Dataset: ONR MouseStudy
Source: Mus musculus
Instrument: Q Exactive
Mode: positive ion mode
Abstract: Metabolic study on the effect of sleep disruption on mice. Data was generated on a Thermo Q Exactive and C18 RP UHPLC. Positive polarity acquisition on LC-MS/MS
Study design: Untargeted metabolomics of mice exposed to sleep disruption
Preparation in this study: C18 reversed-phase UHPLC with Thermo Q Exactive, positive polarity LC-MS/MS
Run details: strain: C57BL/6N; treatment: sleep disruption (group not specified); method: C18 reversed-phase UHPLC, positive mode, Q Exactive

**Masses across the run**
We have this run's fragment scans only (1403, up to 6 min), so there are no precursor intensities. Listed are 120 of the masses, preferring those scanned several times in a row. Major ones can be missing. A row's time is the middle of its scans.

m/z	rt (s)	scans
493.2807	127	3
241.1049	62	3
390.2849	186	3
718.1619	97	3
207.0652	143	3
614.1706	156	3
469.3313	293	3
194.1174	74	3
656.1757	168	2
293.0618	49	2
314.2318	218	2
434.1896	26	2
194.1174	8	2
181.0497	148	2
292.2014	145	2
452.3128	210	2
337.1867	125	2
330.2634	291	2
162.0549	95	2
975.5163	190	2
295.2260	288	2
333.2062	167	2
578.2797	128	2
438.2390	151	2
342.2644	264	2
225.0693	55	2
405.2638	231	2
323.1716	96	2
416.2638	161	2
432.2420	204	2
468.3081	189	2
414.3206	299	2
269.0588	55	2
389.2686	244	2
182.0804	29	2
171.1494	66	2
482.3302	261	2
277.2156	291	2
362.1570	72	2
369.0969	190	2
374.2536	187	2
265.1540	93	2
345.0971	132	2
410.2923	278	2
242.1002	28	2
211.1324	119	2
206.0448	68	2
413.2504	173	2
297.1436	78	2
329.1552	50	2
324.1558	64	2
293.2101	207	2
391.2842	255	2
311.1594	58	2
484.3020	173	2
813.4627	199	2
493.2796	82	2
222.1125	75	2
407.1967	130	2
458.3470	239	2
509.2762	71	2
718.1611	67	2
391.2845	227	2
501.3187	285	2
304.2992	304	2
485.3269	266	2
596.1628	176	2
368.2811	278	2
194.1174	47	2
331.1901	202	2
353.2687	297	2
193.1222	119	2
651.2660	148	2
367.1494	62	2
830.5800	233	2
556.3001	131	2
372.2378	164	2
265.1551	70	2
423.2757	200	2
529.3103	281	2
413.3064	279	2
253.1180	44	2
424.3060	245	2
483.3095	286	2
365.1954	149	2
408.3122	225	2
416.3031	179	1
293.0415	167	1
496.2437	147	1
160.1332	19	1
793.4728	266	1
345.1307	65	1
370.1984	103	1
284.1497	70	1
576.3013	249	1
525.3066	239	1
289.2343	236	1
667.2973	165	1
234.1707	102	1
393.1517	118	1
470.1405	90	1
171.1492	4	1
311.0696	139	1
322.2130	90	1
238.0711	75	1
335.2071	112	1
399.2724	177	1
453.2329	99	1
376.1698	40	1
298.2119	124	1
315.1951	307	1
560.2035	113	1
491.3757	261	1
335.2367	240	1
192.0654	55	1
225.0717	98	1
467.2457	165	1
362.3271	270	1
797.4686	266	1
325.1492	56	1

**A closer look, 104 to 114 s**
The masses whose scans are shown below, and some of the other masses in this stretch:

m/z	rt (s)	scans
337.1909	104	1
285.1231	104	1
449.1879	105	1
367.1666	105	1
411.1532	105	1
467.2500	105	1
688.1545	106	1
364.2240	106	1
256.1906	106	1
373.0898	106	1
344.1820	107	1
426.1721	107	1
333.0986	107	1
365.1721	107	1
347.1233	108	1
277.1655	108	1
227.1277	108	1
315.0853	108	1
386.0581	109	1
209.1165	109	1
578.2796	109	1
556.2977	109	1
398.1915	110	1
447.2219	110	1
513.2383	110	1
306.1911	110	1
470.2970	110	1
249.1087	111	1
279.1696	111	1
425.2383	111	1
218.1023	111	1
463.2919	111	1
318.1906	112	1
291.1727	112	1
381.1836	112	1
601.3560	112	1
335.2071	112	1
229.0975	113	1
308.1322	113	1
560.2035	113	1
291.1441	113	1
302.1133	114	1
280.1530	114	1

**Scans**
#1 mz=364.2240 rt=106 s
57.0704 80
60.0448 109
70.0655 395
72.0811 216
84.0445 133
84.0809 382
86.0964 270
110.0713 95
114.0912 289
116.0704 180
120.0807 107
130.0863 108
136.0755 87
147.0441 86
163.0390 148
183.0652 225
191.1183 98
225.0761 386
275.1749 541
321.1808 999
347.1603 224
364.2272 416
Fragments with one fitting formula: 120.0807 C8H10N+, 116.0704 C5H10NO2+, 86.0964 C5H12N+, 84.0809 C5H10N+, 84.0445 C4H6NO+, 72.0811 C4H10N+, 70.0655 C4H8N+, 60.0448 C2H6NO+, 57.0704 C4H9+. Possible markers: 86.0964 (leucine or isoleucine immonium), 84.0809 (lysine or pipecolate immonium), 70.0655 (proline immonium).

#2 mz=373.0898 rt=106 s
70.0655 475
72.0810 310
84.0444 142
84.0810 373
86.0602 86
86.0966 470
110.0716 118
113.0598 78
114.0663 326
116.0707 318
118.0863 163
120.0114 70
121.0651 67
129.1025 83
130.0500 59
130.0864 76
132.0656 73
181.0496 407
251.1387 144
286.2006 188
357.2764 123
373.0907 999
Fragments with one fitting formula: 132.0656 C5H10NO3+, 130.0500 C5H8NO3+, 129.1025 C6H13N2O+, 121.0651 C8H9O+, 118.0863 C5H12NO2+, 116.0707 C5H10NO2+, 86.0966 C5H12N+, 86.0602 C4H8NO+, 84.0810 C5H10N+, 84.0444 C4H6NO+, 72.0810 C4H10N+, 70.0655 C4H8N+. Possible markers: 86.0966 (leucine or isoleucine immonium), 84.0810 (lysine or pipecolate immonium), 84.0444 (glutamate or glutamine fragment).

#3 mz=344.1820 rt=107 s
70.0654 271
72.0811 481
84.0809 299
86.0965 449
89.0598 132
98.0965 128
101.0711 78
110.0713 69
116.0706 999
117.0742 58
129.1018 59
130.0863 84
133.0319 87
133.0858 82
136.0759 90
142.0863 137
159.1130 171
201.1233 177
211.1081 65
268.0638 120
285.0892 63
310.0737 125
Likely formula C15H25N3O6 ([M+H]+, ion C15H26N3O6+). Likely class: Carboxylic acids and derivatives.
Assigned peaks: 70.0654 = C4H8N+ | 72.0811 = C4H10N+ | 84.0809 = C5H10N+ | 86.0965 = C5H12N+ | 89.0598 = C4H9O2+ | 98.0965 = C6H12N+ | 101.0711 = C4H9N2O+ | 110.0713 = C5H8N3+ | 116.0706 = C5H10NO2+ | 129.1018 = C6H13N2O+ | 130.0863 = C6H12NO2+ | 133.0858 = C6H13O3+ | 136.0759 = C8H10NO+ | 142.0863 = C7H12NO2+ | 159.1130 = C7H15N2O2+ | 201.1233 = C9H17N2O3+ | 211.1081 = C10H15N2O3+
Chance of each structure for C15H25N3O6 [M+H]+: Asp-Ile-Pro, CCC(C)C(NC(=O)C(N)CC(=O)O)C(=O)N1CCCC1C(=O)O (0.06) | Asp-Leu-Pro, CC(C)CC(NC(=O)C(N)CC(=O)O)C(=O)N1CCCC1C(=O)O (0.04) | none of these (0.90)

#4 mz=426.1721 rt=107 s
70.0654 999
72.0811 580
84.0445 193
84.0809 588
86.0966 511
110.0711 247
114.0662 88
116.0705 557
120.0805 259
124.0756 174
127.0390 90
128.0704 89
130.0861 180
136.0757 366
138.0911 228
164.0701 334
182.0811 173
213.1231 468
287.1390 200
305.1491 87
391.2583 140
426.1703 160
Fragments with one fitting formula: 120.0805 C8H10N+, 116.0705 C5H10NO2+, 110.0711 C5H8N3+, 86.0966 C5H12N+, 84.0809 C5H10N+, 84.0445 C4H6NO+, 72.0811 C4H10N+, 70.0654 C4H8N+. Possible markers: 120.0805 (phenylalanine immonium), 110.0711 (histidine immonium), 86.0966 (leucine or isoleucine immonium). Candidate ion formulas, none certain: C15H28N3O11+ 0.15.

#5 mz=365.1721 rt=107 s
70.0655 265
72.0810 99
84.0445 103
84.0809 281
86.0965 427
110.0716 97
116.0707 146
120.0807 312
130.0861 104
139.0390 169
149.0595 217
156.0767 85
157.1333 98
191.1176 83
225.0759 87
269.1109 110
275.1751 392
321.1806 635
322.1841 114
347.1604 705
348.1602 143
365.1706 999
Neutral losses: H2O to 347.1604. Fragments with one fitting formula: 120.0807 C8H10N+, 116.0707 C5H10NO2+, 86.0965 C5H12N+, 84.0809 C5H10N+, 84.0445 C4H6NO+, 72.0810 C4H10N+, 70.0655 C4H8N+. Possible markers: 120.0807 (phenylalanine immonium), 86.0965 (leucine or isoleucine immonium), 84.0809 (lysine or pipecolate immonium). Candidate ion formulas, none certain: C18H25N2O6+ 0.17.

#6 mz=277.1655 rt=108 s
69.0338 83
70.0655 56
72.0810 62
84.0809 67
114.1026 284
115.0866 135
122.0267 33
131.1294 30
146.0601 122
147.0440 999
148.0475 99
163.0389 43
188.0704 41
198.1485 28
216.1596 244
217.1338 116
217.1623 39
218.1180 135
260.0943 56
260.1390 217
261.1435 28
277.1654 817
Likely Coumaroyl agmatine, NC(N)=NCCCCNC(=O)C=Cc1ccc(O)cc1 or a close isomer (C14H20N4O2, [M+H]+). Likely class: Cinnamic acids and derivatives.
Assigned peaks: 69.0338 = C4H5O+ | 70.0655 = C4H8N+ | 72.0810 = C4H10N+ | 84.0809 = C5H10N+ | 114.1026 = C5H12N3+ | 115.0866 = C5H11N2O+ | 146.0601 = C9H8NO+ | 147.0440 = C9H7O2+ | 188.0704 = C11H10NO2+ | 217.1338 = C13H17N2O+ | 218.1180 = C13H16NO2+ | 260.1390 = C14H18N3O2+ | 277.1654 = precursor
Chance of each structure for C14H20N4O2 [M+H]+: Coumaroyl agmatine, NC(N)=NCCCCNC(=O)C=Cc1ccc(O)cc1 (0.46) | none of these (0.54)

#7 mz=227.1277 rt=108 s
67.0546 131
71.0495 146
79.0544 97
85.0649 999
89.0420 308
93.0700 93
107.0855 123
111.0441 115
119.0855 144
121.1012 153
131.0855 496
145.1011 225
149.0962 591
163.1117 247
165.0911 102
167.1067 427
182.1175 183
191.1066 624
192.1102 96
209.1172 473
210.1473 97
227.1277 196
Tentative: 12-hydroxyjasmonic acid (C12H18O4, [M+H]+), O=C(O)CC1CCC(=O)C1CC=CCCO, or a close isomer.
Assigned peaks: 67.0546 = C5H7+ | 71.0495 = C4H7O+ | 79.0544 = C6H7+ | 85.0649 = C5H9O+ | 93.0700 = C7H9+ | 111.0441 = C6H7O2+ | 119.0855 = C9H11+ | 131.0855 = C10H11+ | 145.1011 = C11H13+ | 149.0962 = C10H13O+ | 163.1117 = C11H15O+ | 165.0911 = C10H13O2+ | 167.1067 = C10H15O2+ | 191.1066 = C12H15O2+ | 209.1172 = C12H17O3+ | 227.1277 = precursor

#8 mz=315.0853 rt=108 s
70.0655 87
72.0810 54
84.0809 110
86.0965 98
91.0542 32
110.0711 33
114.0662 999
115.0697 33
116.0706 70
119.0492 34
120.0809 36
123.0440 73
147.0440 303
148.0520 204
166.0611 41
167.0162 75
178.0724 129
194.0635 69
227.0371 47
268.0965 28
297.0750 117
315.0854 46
Neutral losses: H2O to 297.0750. Fragments with one fitting formula: 116.0706 C5H10NO2+, 86.0965 C5H12N+, 84.0809 C5H10N+, 72.0810 C4H10N+, 70.0655 C4H8N+. Candidate ion formulas, none certain: C11H16N4O5P+ 0.23.

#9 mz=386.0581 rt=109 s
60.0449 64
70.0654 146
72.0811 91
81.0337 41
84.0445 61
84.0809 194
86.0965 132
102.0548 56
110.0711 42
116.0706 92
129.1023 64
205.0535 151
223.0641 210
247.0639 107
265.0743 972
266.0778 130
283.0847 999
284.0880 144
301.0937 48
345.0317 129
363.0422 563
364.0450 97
Fragments with one fitting formula: 116.0706 C5H10NO2+, 102.0548 C4H8NO2+, 86.0965 C5H12N+, 84.0809 C5H10N+, 84.0445 C4H6NO+, 72.0811 C4H10N+, 70.0654 C4H8N+, 60.0449 C2H6NO+. Possible markers: 84.0809 (lysine or pipecolate immonium).

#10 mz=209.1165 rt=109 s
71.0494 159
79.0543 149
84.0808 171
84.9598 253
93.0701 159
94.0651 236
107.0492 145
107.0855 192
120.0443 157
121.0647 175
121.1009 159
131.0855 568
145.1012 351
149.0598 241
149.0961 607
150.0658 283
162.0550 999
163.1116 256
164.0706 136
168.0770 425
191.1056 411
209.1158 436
Appears at about the same time as scan 7, and together they fit one molecule, C12H18O4, as [M+H]+ there and [M+H-H2O]+ here. Going by this scan only: Neutral losses: H2O to 191.1056, CH2O2 to 163.1116, C2H4O2 to 149.0961, CH2O2 + H2O to 145.1012. Fragments with one fitting formula: 145.1012 C11H13+, 131.0855 C10H11+, 121.1009 C9H13+, 107.0855 C8H11+, 93.0701 C7H9+, 84.0808 C5H10N+, 79.0543 C6H7+, 71.0494 C4H7O+. Possible markers: 84.0808 (lysine or pipecolate immonium).

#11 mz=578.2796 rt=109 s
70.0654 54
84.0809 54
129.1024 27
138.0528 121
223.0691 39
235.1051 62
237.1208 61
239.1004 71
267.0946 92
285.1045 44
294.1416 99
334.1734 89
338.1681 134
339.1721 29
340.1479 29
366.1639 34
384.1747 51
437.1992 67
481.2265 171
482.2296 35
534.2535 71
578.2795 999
Likely formula C25H41N5O9 ([M+Na]+, ion C25H41N5NaO9+).
Assigned peaks: 70.0654 = C4H8N+ | 84.0809 = C5H10N+ | 129.1024 = C6H13N2O+ | 138.0528 = C5H9NNaO2+ | 223.0691 = C8H12N2NaO4+ | 239.1004 = C9H16N2NaO4+ | 437.1992 = C18H30N4NaO7+ | 578.2795 = precursor

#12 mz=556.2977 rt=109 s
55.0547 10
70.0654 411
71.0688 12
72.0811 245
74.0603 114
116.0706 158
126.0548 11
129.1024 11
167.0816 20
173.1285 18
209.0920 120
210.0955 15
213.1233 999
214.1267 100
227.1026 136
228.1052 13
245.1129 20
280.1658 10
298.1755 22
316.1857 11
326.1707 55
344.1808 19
Comes out with scan 11, and the two masses fit one molecule, C25H41N5O9, as [M+Na]+ there and [M+H]+ here. So this ion is probably C25H42N5O9+.
Assigned peaks: 70.0654 = C4H8N+ | 72.0811 = C4H10N+ | 74.0603 = C3H8NO+ | 116.0706 = C5H10NO2+ | 209.0920 = C10H13N2O3+ | 213.1233 = C10H17N2O3+ | 227.1026 = C10H15N2O4+ | 326.1707 = C15H24N3O5+
Chance of each structure for C25H41N5O9 [M+H]+: CC(=O)NC(C(=O)NC(C(=O)NC(C(=O)N1CCCC1C(=O)N1CCCC1C(=O)O)C(C)C)C(C)O)C(C)O (in silico) (0.20) | none of these (0.80)

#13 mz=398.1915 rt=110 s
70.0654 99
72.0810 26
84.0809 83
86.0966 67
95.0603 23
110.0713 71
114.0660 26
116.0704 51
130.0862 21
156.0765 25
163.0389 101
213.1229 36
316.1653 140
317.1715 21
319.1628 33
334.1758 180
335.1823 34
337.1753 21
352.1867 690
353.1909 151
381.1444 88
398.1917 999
Tentative composition C18H28N3O7+.
Assigned peaks: 70.0654 = C4H8N+ | 84.0809 = C5H10N+ | 86.0966 = C5H12N+ | 110.0713 = C5H8N3+ | 116.0704 = C5H10NO2+ | 163.0389 = C9H7O3+ | 213.1229 = C10H17N2O3+ | 316.1653 = C17H22N3O3+ | 334.1758 = C17H24N3O4+ | 352.1867 = C17H26N3O5+ | 398.1917 = precursor

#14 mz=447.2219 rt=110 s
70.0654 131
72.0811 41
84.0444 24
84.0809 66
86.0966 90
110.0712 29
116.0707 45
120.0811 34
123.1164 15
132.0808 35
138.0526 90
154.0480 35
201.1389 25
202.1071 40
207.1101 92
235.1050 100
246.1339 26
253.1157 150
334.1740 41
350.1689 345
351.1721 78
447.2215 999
Likely formula C20H32N4O6 ([M+Na]+, ion C20H32N4NaO6+).
Assigned peaks: 70.0654 = C4H8N+ | 72.0811 = C4H10N+ | 84.0444 = C4H6NO+ | 84.0809 = C5H10N+ | 86.0966 = C5H12N+ | 110.0712 = C5H8N3+ | 116.0707 = C5H10NO2+ | 120.0811 = C8H10N+ | 123.1164 = C9H15+ | 132.0808 = C9H10N+ | 138.0526 = C5H9NNaO2+ | 154.0480 = C5H9NNaO3+ | 201.1389 = C13H17N2+ | 202.1071 = C9H16NO4+ | 246.1339 = C11H20NO5+ | 334.1740 = C15H25N3NaO4+ | 350.1689 = C15H25N3NaO5+ | 447.2215 = precursor
Chance of each structure for C20H32N4O6 [M+Na]+: CC(=O)NC(C)C(=O)NC(C(=O)N1CCCC1C(=O)N1CCCC1C(=O)O)C(C)C (in silico) (0.11) | none of these (0.89)

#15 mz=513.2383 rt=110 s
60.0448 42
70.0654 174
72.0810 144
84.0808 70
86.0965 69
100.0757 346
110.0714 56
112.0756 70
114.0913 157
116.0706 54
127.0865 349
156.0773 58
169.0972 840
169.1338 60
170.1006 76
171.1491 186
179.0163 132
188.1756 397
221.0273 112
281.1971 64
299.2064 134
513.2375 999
Fragments with one fitting formula: 116.0706 C5H10NO2+, 86.0965 C5H12N+, 84.0808 C5H10N+, 72.0810 C4H10N+, 70.0654 C4H8N+. Possible markers: 70.0654 (proline immonium).

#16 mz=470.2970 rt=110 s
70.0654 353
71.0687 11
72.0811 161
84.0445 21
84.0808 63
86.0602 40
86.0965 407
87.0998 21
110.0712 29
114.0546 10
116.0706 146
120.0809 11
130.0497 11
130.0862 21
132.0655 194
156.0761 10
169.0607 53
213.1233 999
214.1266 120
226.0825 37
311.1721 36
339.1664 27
Fragments with one fitting formula: 169.0607 C7H9N2O3+, 132.0655 C5H10NO3+, 116.0706 C5H10NO2+, 86.0965 C5H12N+, 84.0808 C5H10N+, 72.0811 C4H10N+, 70.0654 C4H8N+. Possible markers: 86.0965 (leucine or isoleucine immonium), 70.0654 (proline immonium).

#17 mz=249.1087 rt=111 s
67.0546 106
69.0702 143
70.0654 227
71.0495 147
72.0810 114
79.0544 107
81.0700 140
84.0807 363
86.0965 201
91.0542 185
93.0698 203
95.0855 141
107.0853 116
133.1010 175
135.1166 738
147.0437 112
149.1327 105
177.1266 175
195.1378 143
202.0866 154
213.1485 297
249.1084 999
Comes out with scan 7, and the two masses fit one molecule, C12H18O4, as [M+H]+ there and [M+Na]+ here. Without that clue: Fragments with one fitting formula: 149.1327 C11H17+, 135.1166 C10H15+, 133.1010 C10H13+, 107.0853 C8H11+, 95.0855 C7H11+, 93.0698 C7H9+, 91.0542 C7H7+, 86.0965 C5H12N+, 84.0807 C5H10N+, 81.0700 C6H9+, 79.0544 C6H7+, 72.0810 C4H10N+, 71.0495 C4H7O+, 70.0654 C4H8N+, 69.0702 C5H9+, 67.0546 C5H7+. Possible markers: 91.0542 (benzyl or tropylium), 86.0965 (leucine or isoleucine immonium), 84.0807 (lysine or pipecolate immonium).

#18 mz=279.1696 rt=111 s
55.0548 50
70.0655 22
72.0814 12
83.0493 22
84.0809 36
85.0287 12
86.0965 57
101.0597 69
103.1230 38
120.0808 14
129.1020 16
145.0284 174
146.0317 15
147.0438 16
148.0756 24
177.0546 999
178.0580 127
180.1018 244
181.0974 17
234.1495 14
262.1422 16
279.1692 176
[M+H]+ of C15H22N2O3; best candidate, uncertain: Feruloylcadaverine, COc1cc(C=CC(=O)NCCCCCN)ccc1O. Likely class: Cinnamic acids and derivatives.
Assigned peaks: 55.0548 = C4H7+ | 86.0965 = C5H12N+ | 101.0597 = C5H9O2+ | 145.0284 = C9H5O2+ | 177.0546 = C10H9O3+ | 180.1018 = C10H14NO2+ | 279.1692 = precursor
Chance of each structure for C15H22N2O3 [M+H]+: Feruloylcadaverine, COc1cc(C=CC(=O)NCCCCCN)ccc1O (0.52) | none of these (0.48)

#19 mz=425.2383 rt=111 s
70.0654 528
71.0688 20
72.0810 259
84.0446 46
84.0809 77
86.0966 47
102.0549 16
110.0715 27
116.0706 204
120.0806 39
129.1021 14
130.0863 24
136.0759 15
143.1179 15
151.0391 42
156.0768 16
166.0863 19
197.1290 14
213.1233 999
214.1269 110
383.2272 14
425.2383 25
Comes out with scan 14, and the two masses fit one molecule, C20H32N4O6, as [M+Na]+ there and [M+H]+ here. So this ion is probably C20H33N4O6+.
Assigned peaks: 70.0654 = C4H8N+ | 72.0810 = C4H10N+ | 84.0446 = C4H6NO+ | 84.0809 = C5H10N+ | 86.0966 = C5H12N+ | 116.0706 = C5H10NO2+ | 151.0391 = C8H7O3+ | 213.1233 = C10H17N2O3+ | 425.2383 = precursor

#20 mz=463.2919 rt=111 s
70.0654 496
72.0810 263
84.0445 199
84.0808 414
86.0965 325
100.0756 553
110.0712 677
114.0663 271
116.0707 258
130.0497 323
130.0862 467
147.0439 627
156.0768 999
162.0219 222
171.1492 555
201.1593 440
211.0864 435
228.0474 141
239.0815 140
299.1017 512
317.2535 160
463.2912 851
Fragments with one fitting formula: 130.0497 C5H8NO3+, 116.0707 C5H10NO2+, 86.0965 C5H12N+, 84.0808 C5H10N+, 84.0445 C4H6NO+, 72.0810 C4H10N+, 70.0654 C4H8N+. Possible markers: 86.0965 (leucine or isoleucine immonium), 84.0808 (lysine or pipecolate immonium), 84.0445 (glutamate or glutamine fragment). Candidate ion formulas, none certain: C24H39N4O5+ 0.09.

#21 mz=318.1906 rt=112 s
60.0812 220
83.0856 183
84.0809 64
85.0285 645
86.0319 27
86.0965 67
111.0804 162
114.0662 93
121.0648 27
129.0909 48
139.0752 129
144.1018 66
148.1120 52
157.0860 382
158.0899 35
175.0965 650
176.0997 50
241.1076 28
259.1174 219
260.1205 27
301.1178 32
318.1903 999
A weak lead: CAR 8:1;O2, C15H27NO6, [M+H]+.
Assigned peaks: 60.0812 = C3H10N+ | 83.0856 = C6H11+ | 84.0809 = C5H10N+ | 85.0285 = C4H5O2+ | 86.0965 = C5H12N+ | 111.0804 = C7H11O+ | 121.0648 = C8H9O+ | 129.0909 = C7H13O2+ | 139.0752 = C8H11O2+ | 144.1018 = C7H14NO2+ | 148.1120 = C10H14N+ | 157.0860 = C8H13O3+ | 175.0965 = C8H15O4+ | 241.1076 = C12H17O5+ | 259.1174 = C12H19O6+ | 318.1903 = precursor

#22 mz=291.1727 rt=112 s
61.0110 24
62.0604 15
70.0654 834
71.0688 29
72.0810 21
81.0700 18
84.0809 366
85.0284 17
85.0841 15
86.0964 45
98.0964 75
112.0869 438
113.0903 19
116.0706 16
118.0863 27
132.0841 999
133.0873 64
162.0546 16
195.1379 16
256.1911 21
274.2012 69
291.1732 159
Likely formula C13H26N2O3S ([M+H]+, ion C13H27N2O3S+). Likely class: Carboxylic acids and derivatives.
Assigned peaks: 70.0654 = C4H8N+ | 84.0809 = C5H10N+ | 86.0964 = C5H12N+ | 98.0964 = C6H12N+ | 132.0841 = C6H14NS+ | 291.1732 = precursor

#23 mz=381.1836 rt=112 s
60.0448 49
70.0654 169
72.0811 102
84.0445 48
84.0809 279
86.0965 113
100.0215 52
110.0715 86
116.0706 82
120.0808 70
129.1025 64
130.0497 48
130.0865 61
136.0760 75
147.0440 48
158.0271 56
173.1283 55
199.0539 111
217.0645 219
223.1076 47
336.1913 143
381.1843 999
Fragments with one fitting formula: 136.0760 C8H10NO+, 130.0497 C5H8NO3+, 129.1025 C6H13N2O+, 120.0808 C8H10N+, 116.0706 C5H10NO2+, 86.0965 C5H12N+, 84.0809 C5H10N+, 84.0445 C4H6NO+, 72.0811 C4H10N+, 70.0654 C4H8N+, 60.0448 C2H6NO+. Possible markers: 136.0760 (tyrosine immonium), 120.0808 (phenylalanine immonium), 86.0965 (leucine or isoleucine immonium). Candidate ion formulas, none certain: C19H29N2O4S+ 0.34.

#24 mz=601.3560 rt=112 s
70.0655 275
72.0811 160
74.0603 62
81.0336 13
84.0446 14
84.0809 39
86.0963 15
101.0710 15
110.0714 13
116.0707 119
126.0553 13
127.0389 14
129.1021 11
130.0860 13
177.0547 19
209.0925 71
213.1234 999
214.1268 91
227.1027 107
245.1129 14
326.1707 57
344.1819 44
Tentative composition C27H49N6O9+.
Assigned peaks: 70.0655 = C4H8N+ | 72.0811 = C4H10N+ | 74.0603 = C3H8NO+ | 116.0707 = C5H10NO2+ | 209.0925 = C10H13N2O3+ | 213.1234 = C10H17N2O3+ | 326.1707 = C15H24N3O5+ | 344.1819 = C15H26N3O6+

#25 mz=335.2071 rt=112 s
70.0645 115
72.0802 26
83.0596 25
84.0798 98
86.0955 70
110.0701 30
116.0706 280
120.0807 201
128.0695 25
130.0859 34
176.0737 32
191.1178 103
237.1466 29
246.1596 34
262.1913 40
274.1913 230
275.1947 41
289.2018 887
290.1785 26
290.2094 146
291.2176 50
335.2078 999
Tentative composition C17H27N4O3+. A better scan would help confirm this.
Assigned peaks: 70.0645 = C4H8N+ | 84.0798 = C5H10N+ | 86.0955 = C5H12N+ | 116.0706 = C5H10NO2+ | 120.0807 = C8H10N+ | 191.1178 = C11H15N2O+ | 262.1913 = C15H24N3O+ | 274.1913 = C16H24N3O+ | 289.2018 = C16H25N4O+ | 290.2094 = C16H26N4O+• | 291.2176 = C16H27N4O+ | 335.2078 = precursor

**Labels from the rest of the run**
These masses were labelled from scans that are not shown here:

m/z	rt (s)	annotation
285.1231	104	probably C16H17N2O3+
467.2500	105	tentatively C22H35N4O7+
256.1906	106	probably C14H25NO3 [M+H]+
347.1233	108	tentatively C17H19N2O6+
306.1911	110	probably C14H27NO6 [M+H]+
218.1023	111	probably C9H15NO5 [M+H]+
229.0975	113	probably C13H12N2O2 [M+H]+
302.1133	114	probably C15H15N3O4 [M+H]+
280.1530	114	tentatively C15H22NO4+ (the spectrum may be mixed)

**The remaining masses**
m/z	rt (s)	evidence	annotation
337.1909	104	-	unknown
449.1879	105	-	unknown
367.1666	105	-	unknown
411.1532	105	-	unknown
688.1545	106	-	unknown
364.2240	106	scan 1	unknown
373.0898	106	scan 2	unknown
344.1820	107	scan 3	probably C15H25N3O6 [M+H]+
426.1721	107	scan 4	unknown
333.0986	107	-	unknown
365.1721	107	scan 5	unknown
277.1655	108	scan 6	likely Coumaroyl agmatine or an isomer, C14H20N4O2 [M+H]+
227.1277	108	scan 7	tentatively 12-hydroxyjasmonic acid or an isomer, C12H18O4 [M+H]+
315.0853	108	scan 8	unknown
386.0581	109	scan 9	unknown
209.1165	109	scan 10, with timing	probably [M+H-H2O]+ of the molecule that gives 227.1277 (tentatively 12-hydroxyjasmonic acid or an isomer)
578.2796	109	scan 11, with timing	probably [M+Na]+ of the molecule that gives 556.2977 (C25H41N5O9)
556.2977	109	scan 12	probably C25H41N5O9 [M+H]+
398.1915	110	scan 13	tentatively C18H28N3O7+
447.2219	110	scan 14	probably C20H32N4O6 [M+Na]+
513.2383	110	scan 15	unknown
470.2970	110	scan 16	unknown
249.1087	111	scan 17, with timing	probably [M+Na]+ of the molecule that gives 227.1277 (tentatively 12-hydroxyjasmonic acid or an isomer)
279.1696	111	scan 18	tentatively Feruloylcadaverine, C15H22N2O3 [M+H]+
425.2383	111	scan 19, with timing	probably [M+H]+ of the molecule that gives 447.2219 (C20H32N4O6)
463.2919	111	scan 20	unknown
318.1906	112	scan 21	tentatively CAR 8:1;O2, C15H27NO6 [M+H]+
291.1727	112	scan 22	probably C13H26N2O3S [M+H]+
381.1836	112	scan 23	unknown
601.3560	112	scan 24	tentatively C27H49N6O9+
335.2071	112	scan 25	tentatively C17H27N4O3+
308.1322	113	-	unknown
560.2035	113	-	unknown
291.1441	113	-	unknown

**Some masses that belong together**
- At 108 s, 3 masses probably come from one molecule, tentatively 12-hydroxyjasmonic acid or an isomer (C12H18O4): 227.1277 [M+H]+, 249.1087 [M+Na]+ and 209.1165 [M+H-H2O]+.
- At 109 s, 2 masses probably come from one molecule, C25H41N5O9: 556.2977 [M+H]+ and 578.2796 [M+Na]+.
- At 110 s, 2 masses probably come from one molecule, C20H32N4O6: 447.2219 [M+Na]+ and 425.2383 [M+H]+.